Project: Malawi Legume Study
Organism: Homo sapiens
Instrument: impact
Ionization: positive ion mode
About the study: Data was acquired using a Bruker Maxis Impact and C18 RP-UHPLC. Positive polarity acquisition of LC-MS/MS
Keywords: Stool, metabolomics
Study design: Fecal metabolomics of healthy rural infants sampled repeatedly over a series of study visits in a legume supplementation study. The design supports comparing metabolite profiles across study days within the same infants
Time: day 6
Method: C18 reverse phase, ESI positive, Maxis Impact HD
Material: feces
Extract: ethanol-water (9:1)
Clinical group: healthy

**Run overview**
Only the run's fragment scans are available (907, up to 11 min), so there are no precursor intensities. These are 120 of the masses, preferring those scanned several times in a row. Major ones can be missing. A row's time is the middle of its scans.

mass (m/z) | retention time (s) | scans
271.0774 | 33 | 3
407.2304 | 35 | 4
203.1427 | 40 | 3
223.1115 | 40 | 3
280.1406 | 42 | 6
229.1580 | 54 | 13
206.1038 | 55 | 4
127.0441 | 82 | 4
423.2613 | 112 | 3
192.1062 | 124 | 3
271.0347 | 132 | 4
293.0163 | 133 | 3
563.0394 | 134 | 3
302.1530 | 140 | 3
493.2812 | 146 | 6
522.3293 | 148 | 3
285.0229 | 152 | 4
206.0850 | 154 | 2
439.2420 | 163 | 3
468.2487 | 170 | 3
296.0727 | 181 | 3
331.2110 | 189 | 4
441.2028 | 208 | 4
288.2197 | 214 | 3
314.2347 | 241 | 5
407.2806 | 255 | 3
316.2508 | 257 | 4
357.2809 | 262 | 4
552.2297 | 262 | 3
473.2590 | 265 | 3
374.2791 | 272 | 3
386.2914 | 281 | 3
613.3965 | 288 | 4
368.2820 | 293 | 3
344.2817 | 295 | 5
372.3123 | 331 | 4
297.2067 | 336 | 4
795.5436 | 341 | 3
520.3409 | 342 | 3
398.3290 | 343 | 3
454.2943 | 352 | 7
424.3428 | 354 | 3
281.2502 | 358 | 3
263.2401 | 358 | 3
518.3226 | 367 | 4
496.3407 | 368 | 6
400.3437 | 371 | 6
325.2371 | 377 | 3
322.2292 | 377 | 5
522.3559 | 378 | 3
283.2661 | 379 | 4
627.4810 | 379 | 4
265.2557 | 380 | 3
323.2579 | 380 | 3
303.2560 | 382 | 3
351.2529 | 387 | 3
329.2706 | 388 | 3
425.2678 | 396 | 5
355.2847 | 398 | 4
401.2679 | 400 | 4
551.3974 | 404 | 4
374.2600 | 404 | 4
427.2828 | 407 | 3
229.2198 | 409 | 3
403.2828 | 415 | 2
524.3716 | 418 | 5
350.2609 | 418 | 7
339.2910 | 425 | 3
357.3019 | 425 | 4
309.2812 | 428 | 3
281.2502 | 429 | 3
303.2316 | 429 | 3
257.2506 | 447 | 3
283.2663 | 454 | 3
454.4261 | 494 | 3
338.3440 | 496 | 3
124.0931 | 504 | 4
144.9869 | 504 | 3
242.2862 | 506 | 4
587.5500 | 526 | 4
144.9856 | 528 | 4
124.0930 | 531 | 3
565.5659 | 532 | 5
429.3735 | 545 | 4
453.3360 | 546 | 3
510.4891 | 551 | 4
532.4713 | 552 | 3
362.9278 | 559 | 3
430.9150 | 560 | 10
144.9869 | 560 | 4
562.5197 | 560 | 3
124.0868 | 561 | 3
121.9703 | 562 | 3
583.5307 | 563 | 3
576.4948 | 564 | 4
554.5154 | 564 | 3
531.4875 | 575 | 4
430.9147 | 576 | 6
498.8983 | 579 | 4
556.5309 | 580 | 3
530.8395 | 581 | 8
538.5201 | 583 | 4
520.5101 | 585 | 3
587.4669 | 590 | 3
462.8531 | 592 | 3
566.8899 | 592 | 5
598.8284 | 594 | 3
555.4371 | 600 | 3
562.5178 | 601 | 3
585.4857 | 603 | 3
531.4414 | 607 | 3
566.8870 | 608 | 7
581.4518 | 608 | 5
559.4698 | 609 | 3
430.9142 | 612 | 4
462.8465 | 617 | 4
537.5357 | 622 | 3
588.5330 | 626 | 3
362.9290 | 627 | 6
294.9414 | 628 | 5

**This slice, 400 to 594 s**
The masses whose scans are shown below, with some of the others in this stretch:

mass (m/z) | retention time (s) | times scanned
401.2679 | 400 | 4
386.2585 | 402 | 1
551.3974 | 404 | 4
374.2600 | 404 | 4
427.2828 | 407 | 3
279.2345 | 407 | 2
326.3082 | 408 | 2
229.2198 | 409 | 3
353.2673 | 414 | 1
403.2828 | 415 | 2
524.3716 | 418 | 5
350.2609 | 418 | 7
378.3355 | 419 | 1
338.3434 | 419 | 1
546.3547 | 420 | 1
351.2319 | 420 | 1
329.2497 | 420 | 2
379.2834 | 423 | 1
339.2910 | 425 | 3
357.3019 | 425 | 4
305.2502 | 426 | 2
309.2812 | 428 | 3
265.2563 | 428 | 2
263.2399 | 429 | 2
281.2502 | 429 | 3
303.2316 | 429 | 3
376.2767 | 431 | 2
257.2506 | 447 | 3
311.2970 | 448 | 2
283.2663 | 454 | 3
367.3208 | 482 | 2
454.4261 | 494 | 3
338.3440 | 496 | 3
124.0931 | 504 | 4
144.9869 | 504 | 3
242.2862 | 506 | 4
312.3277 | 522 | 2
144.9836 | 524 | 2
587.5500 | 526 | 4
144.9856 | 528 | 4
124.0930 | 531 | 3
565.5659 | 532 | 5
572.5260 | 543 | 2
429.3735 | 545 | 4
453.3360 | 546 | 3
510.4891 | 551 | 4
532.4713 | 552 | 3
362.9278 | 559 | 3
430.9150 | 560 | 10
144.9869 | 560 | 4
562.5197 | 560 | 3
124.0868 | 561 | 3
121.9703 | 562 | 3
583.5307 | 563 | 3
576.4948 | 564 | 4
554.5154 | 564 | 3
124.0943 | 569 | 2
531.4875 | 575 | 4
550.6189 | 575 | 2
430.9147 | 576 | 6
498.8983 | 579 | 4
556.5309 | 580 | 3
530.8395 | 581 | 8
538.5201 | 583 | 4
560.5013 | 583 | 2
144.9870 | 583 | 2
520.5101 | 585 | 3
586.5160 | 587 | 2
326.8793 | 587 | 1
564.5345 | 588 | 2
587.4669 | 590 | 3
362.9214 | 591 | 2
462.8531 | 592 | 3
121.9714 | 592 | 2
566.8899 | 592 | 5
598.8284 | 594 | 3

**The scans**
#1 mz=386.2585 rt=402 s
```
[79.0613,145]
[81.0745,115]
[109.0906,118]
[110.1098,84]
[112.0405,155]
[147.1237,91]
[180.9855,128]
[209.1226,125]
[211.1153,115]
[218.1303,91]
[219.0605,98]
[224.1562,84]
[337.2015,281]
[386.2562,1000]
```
Fragments with one fitting formula: 147.1237 C5H15N4O+, 112.0405 C5H6NO2+. Formula: undetermined. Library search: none.

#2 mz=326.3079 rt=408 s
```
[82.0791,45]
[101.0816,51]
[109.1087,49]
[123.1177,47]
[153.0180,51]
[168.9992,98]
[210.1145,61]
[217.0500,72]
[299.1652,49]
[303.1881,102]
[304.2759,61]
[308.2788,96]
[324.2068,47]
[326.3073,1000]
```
The ion is C20H40NO2+. This scan alone may not settle the call.

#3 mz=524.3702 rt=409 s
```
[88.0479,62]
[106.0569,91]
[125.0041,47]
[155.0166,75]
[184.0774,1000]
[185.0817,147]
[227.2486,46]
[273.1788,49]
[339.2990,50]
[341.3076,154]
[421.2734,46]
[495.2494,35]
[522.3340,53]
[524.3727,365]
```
The ion is C26H55NO7P+.

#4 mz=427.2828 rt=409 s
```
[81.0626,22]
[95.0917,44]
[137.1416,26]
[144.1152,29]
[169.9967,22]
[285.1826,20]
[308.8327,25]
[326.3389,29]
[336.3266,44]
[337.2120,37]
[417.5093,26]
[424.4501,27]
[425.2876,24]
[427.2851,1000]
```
Best ion formula, uncertain: C25H40NaO4+. This scan alone may not settle the call.

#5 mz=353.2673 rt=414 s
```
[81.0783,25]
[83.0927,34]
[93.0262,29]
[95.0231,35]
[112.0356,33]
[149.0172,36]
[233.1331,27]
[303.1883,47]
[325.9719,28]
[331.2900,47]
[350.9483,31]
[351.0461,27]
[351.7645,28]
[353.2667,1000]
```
Best ion formula, uncertain: C21H37O4+. This scan alone may not settle the call.

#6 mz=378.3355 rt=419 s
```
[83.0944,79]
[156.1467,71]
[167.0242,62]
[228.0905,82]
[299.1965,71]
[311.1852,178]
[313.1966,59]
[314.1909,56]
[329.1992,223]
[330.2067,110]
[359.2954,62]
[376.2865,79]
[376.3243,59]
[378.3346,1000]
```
The ion is C22H45NNaO2+. Another ion of the same compound would help confirm this.

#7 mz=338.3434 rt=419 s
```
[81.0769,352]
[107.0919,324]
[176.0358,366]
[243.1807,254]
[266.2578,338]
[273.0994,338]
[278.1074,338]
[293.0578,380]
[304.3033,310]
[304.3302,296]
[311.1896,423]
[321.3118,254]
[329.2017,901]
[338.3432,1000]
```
Best ion formula, uncertain: C22H44NO+. This scan alone may not settle the call.

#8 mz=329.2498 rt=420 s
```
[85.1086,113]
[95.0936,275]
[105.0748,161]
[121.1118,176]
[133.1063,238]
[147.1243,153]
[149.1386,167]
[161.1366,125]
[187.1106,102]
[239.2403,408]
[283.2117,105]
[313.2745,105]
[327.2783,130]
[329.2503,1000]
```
The ion is C22H33O2+. This scan alone may not settle the call. Much of the strong signal is not assigned to this ion.

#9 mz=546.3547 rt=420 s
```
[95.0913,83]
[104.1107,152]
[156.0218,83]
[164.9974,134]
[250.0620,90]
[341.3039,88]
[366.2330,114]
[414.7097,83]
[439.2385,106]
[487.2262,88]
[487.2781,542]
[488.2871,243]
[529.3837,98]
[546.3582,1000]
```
Tentatively the lipid LPC 18:0 or its isomer PC O-18:0 (C26H54NO7P, [M+Na]+).

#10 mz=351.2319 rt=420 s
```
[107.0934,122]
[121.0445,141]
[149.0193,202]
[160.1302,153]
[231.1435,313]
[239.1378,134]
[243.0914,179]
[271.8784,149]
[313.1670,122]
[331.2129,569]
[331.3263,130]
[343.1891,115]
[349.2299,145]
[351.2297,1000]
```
The ion is C22H32NaO2+. Another ion of the same compound would help confirm this. Much of the strong signal is not assigned to this ion.

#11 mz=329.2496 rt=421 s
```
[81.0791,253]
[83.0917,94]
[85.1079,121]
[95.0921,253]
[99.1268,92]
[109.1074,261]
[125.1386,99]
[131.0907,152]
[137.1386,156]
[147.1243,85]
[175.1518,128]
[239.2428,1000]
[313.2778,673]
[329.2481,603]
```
The ion is C22H33O2+. This scan alone may not settle the call. Much of the strong signal is not assigned to this ion.

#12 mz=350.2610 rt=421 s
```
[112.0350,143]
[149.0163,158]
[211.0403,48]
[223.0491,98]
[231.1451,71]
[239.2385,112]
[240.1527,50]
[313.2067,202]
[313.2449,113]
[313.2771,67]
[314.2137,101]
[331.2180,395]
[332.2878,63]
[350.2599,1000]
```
Formula: undetermined. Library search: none.

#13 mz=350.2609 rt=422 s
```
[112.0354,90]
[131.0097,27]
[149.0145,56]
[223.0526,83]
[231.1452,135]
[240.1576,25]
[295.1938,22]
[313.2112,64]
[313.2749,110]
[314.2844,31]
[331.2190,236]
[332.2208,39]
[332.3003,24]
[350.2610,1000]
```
Mass differences fit HCl to 314.2844. Formula: undetermined. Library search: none.

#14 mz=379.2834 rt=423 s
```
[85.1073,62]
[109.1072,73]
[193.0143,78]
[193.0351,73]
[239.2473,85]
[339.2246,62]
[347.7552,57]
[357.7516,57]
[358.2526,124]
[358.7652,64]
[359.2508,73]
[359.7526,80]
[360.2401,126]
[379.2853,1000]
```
Best ion formula, uncertain: C23H39O4+. This scan alone may not settle the call.

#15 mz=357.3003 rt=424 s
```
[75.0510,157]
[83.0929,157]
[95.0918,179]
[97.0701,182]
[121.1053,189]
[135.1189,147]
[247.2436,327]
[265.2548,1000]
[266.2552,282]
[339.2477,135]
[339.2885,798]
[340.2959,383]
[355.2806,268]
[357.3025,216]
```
The ion is C21H41O4+.
Annotated peaks: 247.2436 C18H31+; 265.2548 C18H33O+ loss of C3H8O3; 339.2885 C21H39O3+ loss of H2O; 357.3025 C21H41O4+ (precursor)

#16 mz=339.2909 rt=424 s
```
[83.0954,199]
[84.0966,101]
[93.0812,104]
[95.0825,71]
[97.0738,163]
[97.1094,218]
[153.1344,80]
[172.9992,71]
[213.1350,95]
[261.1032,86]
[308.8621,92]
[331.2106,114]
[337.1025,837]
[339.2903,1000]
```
The ion is C21H39O3+. This scan alone may not settle the call. Much of the strong signal is not assigned to this ion.

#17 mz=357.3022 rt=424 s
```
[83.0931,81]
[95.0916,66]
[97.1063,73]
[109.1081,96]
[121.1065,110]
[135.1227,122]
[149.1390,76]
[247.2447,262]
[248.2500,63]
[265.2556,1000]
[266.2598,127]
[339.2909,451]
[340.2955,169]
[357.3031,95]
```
C21H41O4+; most likely C21H40O4 as [M+H]+. No structure assigned. Much of the strong signal is not assigned to this ion.

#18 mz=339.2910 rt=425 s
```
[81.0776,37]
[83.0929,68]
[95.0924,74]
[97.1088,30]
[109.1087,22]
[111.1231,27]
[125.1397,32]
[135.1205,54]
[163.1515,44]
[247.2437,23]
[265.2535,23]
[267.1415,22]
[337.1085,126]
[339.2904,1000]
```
Elutes with scan 17, and together they fit one molecule, C21H40O4, as [M+H]+ there and [M+H-H2O]+ here. The ion is then C21H39O3+.

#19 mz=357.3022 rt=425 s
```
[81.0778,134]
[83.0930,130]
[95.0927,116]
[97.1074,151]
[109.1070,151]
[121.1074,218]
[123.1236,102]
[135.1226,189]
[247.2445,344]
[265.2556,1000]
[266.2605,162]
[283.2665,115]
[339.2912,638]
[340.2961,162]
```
The ion is C21H41O4+. Much of the strong signal is not assigned to this ion.

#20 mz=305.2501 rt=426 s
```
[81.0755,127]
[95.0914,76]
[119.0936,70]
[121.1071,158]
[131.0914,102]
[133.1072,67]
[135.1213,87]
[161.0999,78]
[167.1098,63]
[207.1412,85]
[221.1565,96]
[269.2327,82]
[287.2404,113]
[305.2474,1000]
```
Best ion formula, uncertain: C20H33O2+.

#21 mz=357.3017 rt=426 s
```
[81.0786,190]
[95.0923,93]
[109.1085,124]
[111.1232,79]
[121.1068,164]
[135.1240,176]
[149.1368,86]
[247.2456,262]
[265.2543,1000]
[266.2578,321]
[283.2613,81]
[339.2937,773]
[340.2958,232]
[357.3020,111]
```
C21H41O4+; most likely C21H40O4 as [M+H]+. No structure assigned.

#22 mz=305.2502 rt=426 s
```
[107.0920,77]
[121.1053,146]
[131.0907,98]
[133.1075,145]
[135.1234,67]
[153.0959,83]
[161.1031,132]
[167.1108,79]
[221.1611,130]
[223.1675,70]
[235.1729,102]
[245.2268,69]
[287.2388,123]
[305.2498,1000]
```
The ion is C20H33O2+. This scan alone may not settle the call.

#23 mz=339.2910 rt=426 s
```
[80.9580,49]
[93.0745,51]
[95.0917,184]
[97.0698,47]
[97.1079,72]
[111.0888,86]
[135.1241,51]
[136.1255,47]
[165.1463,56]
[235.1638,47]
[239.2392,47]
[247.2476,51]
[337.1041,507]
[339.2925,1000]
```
Appears at about the same time as scan 17, and together they fit one molecule, C21H40O4, as [M+H]+ there and [M+H-H2O]+ here. So this ion is probably C21H39O3+.

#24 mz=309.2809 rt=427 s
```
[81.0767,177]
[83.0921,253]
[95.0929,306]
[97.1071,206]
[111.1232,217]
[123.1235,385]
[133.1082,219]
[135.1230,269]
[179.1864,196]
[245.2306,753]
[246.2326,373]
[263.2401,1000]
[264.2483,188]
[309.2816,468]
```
The ion is C20H37O2+. This scan alone may not settle the call. Much of the strong signal is not assigned to this ion.

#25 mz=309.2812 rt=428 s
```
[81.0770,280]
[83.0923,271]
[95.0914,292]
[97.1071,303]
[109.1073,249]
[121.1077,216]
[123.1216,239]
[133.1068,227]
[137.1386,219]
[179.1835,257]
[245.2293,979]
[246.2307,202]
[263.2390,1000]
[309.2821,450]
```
Likely the lipid FA 18:2 ethyl ester (C20H36O2, [M+H]+). Much of the strong signal is not assigned to this ion.

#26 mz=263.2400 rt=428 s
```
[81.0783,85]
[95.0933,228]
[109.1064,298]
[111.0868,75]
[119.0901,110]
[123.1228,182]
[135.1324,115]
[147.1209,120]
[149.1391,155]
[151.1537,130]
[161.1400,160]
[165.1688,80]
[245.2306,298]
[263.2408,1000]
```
Mass differences fit H2O to 245.2306. Formula: undetermined. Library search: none.

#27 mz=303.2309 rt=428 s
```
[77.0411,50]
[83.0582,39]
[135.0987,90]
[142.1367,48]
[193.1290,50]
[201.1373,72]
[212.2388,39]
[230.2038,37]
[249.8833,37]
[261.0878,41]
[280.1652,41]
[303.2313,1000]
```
Best ion formula, uncertain: C20H31O2+. This scan alone may not settle the call.

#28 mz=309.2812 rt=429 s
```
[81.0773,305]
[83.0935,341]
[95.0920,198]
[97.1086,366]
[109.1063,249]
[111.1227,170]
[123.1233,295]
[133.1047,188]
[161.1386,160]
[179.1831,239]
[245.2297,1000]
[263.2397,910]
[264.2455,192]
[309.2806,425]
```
Best ion formula, uncertain: C20H37O2+. This scan alone may not settle the call. Much of the strong signal is not assigned to this ion.

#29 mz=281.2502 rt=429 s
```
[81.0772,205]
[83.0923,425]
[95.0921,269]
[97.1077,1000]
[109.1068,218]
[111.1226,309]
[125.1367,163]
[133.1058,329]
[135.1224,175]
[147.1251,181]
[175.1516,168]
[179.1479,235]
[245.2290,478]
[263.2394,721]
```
Best ion formula, uncertain: C18H33O2+. This scan alone may not settle the call. Much of the strong signal is not assigned to this ion.

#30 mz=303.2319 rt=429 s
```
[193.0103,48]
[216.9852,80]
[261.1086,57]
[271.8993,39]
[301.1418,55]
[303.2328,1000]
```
Best ion formula, uncertain: C20H31O2+.

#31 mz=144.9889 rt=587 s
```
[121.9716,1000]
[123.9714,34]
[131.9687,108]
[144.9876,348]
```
Likely inorganic or metal-containing ion.

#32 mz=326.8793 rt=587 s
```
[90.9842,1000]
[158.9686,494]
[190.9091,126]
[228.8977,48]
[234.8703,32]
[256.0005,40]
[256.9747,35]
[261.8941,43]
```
Likely inorganic or metal-containing ion.

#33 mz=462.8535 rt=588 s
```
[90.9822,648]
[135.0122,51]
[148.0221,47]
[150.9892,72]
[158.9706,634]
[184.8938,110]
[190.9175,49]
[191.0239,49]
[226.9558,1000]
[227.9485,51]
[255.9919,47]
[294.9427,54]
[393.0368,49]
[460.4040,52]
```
Likely inorganic or metal-containing ion. This scan alone may not settle the call.

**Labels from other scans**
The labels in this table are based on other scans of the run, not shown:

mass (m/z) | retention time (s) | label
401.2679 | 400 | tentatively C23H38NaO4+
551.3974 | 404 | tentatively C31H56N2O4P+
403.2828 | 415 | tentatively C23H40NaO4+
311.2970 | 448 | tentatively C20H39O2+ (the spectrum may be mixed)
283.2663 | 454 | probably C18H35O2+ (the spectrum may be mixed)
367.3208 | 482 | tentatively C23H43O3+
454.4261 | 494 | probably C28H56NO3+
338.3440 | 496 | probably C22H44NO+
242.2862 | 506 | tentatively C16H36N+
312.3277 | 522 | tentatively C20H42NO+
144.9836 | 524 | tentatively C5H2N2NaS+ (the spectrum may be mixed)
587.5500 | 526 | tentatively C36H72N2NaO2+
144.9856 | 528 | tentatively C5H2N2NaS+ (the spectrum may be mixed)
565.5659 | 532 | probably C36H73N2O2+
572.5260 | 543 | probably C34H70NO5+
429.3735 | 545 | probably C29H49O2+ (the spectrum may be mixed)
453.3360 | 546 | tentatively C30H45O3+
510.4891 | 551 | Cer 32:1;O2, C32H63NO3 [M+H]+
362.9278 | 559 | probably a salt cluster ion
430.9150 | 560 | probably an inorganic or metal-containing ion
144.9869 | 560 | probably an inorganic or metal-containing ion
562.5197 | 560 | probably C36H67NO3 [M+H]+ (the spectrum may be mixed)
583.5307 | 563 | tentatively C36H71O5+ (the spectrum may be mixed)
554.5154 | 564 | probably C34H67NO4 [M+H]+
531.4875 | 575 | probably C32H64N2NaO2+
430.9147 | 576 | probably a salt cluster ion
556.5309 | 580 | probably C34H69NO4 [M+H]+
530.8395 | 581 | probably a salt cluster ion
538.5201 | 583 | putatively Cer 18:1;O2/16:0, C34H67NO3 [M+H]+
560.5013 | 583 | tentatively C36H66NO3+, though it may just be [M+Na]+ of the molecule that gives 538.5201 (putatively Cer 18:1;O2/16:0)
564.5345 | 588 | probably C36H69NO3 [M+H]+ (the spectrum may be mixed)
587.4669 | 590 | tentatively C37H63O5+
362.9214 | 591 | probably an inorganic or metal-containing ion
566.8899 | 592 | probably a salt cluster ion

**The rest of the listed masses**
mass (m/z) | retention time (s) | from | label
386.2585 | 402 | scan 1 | unknown
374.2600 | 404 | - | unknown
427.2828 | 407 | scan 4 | tentatively C25H40NaO4+
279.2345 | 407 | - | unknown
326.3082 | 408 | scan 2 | probably C20H40NO2+
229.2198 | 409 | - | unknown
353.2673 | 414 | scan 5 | tentatively C21H37O4+
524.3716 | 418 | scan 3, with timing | probably [M+H]+ of the molecule that gives 546.3547 (tentatively LPC 18:0 or its isomer PC O-18:0)
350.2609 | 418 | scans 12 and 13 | unknown
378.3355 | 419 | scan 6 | probably C22H45NNaO2+
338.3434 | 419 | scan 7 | tentatively C22H44NO+
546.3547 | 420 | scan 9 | tentatively LPC 18:0 or its isomer PC O-18:0, C26H54NO7P [M+Na]+
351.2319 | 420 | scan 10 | probably C22H32NaO2+ (the spectrum may be mixed)
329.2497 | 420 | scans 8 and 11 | probably C22H33O2+ (the spectrum may be mixed)
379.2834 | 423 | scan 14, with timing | tentatively C23H39O4+, though it may just be [M+Na]+ of the molecule that gives 357.3019 (C21H40O4)
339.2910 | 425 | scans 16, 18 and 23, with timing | probably [M+H-H2O]+ of the molecule that gives 357.3019 (C21H40O4)
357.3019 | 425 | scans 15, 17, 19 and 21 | probably C21H40O4 [M+H]+ (the spectrum may be mixed)
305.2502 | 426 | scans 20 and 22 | tentatively C20H33O2+
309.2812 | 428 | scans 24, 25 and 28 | likely FA 18:2 ethyl ester, C20H36O2 [M+H]+ (the spectrum may be mixed)
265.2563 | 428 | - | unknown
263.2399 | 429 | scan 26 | unknown
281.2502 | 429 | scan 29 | tentatively C18H33O2+ (the spectrum may be mixed)
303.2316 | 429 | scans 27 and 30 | tentatively C20H31O2+
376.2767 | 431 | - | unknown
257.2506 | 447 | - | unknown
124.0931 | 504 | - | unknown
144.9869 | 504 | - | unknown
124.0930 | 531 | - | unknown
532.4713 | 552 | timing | probably [M+Na]+ of the molecule that gives 510.4891 (Cer 32:1;O2)
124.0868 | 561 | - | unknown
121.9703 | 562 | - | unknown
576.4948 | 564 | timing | probably [M+Na]+ of the molecule that gives 554.5154 (C34H67NO4)
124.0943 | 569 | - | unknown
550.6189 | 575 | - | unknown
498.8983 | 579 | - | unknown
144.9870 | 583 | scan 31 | probably an inorganic or metal-containing ion
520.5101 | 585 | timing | probably [M+H-H2O]+ of the molecule that gives 538.5201 (putatively Cer 18:1;O2/16:0)
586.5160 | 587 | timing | probably [M+Na]+ of the molecule that gives 564.5345 (C36H69NO3)
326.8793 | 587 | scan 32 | probably an inorganic or metal-containing ion
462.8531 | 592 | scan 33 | probably an inorganic or metal-containing ion
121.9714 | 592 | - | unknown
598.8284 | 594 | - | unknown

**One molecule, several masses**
- At 420 s, 2 masses probably come from one molecule, tentatively LPC 18:0 or its isomer PC O-18:0 (C26H54NO7P): 546.3547 [M+Na]+ and 524.3716 [M+H]+.
- At 425 s, 2 masses probably come from one molecule, C21H40O4: 357.3019 [M+H]+ and 339.2910 [M+H-H2O]+.
- At 551 s, 2 masses probably come from one molecule, Cer 32:1;O2 (C32H63NO3): 510.4891 [M+H]+ and 532.4713 [M+Na]+.
- At 564 s, 2 masses probably come from one molecule, C34H67NO4: 554.5154 [M+H]+ and 576.4948 [M+Na]+.
- At 583 s, 2 masses probably come from one molecule, putatively Cer 18:1;O2/16:0 (C34H67NO3): 538.5201 [M+H]+ and 520.5101 [M+H-H2O]+.
- At 588 s, 2 masses probably come from one molecule, C36H69NO3: 564.5345 [M+H]+ and 586.5160 [M+Na]+.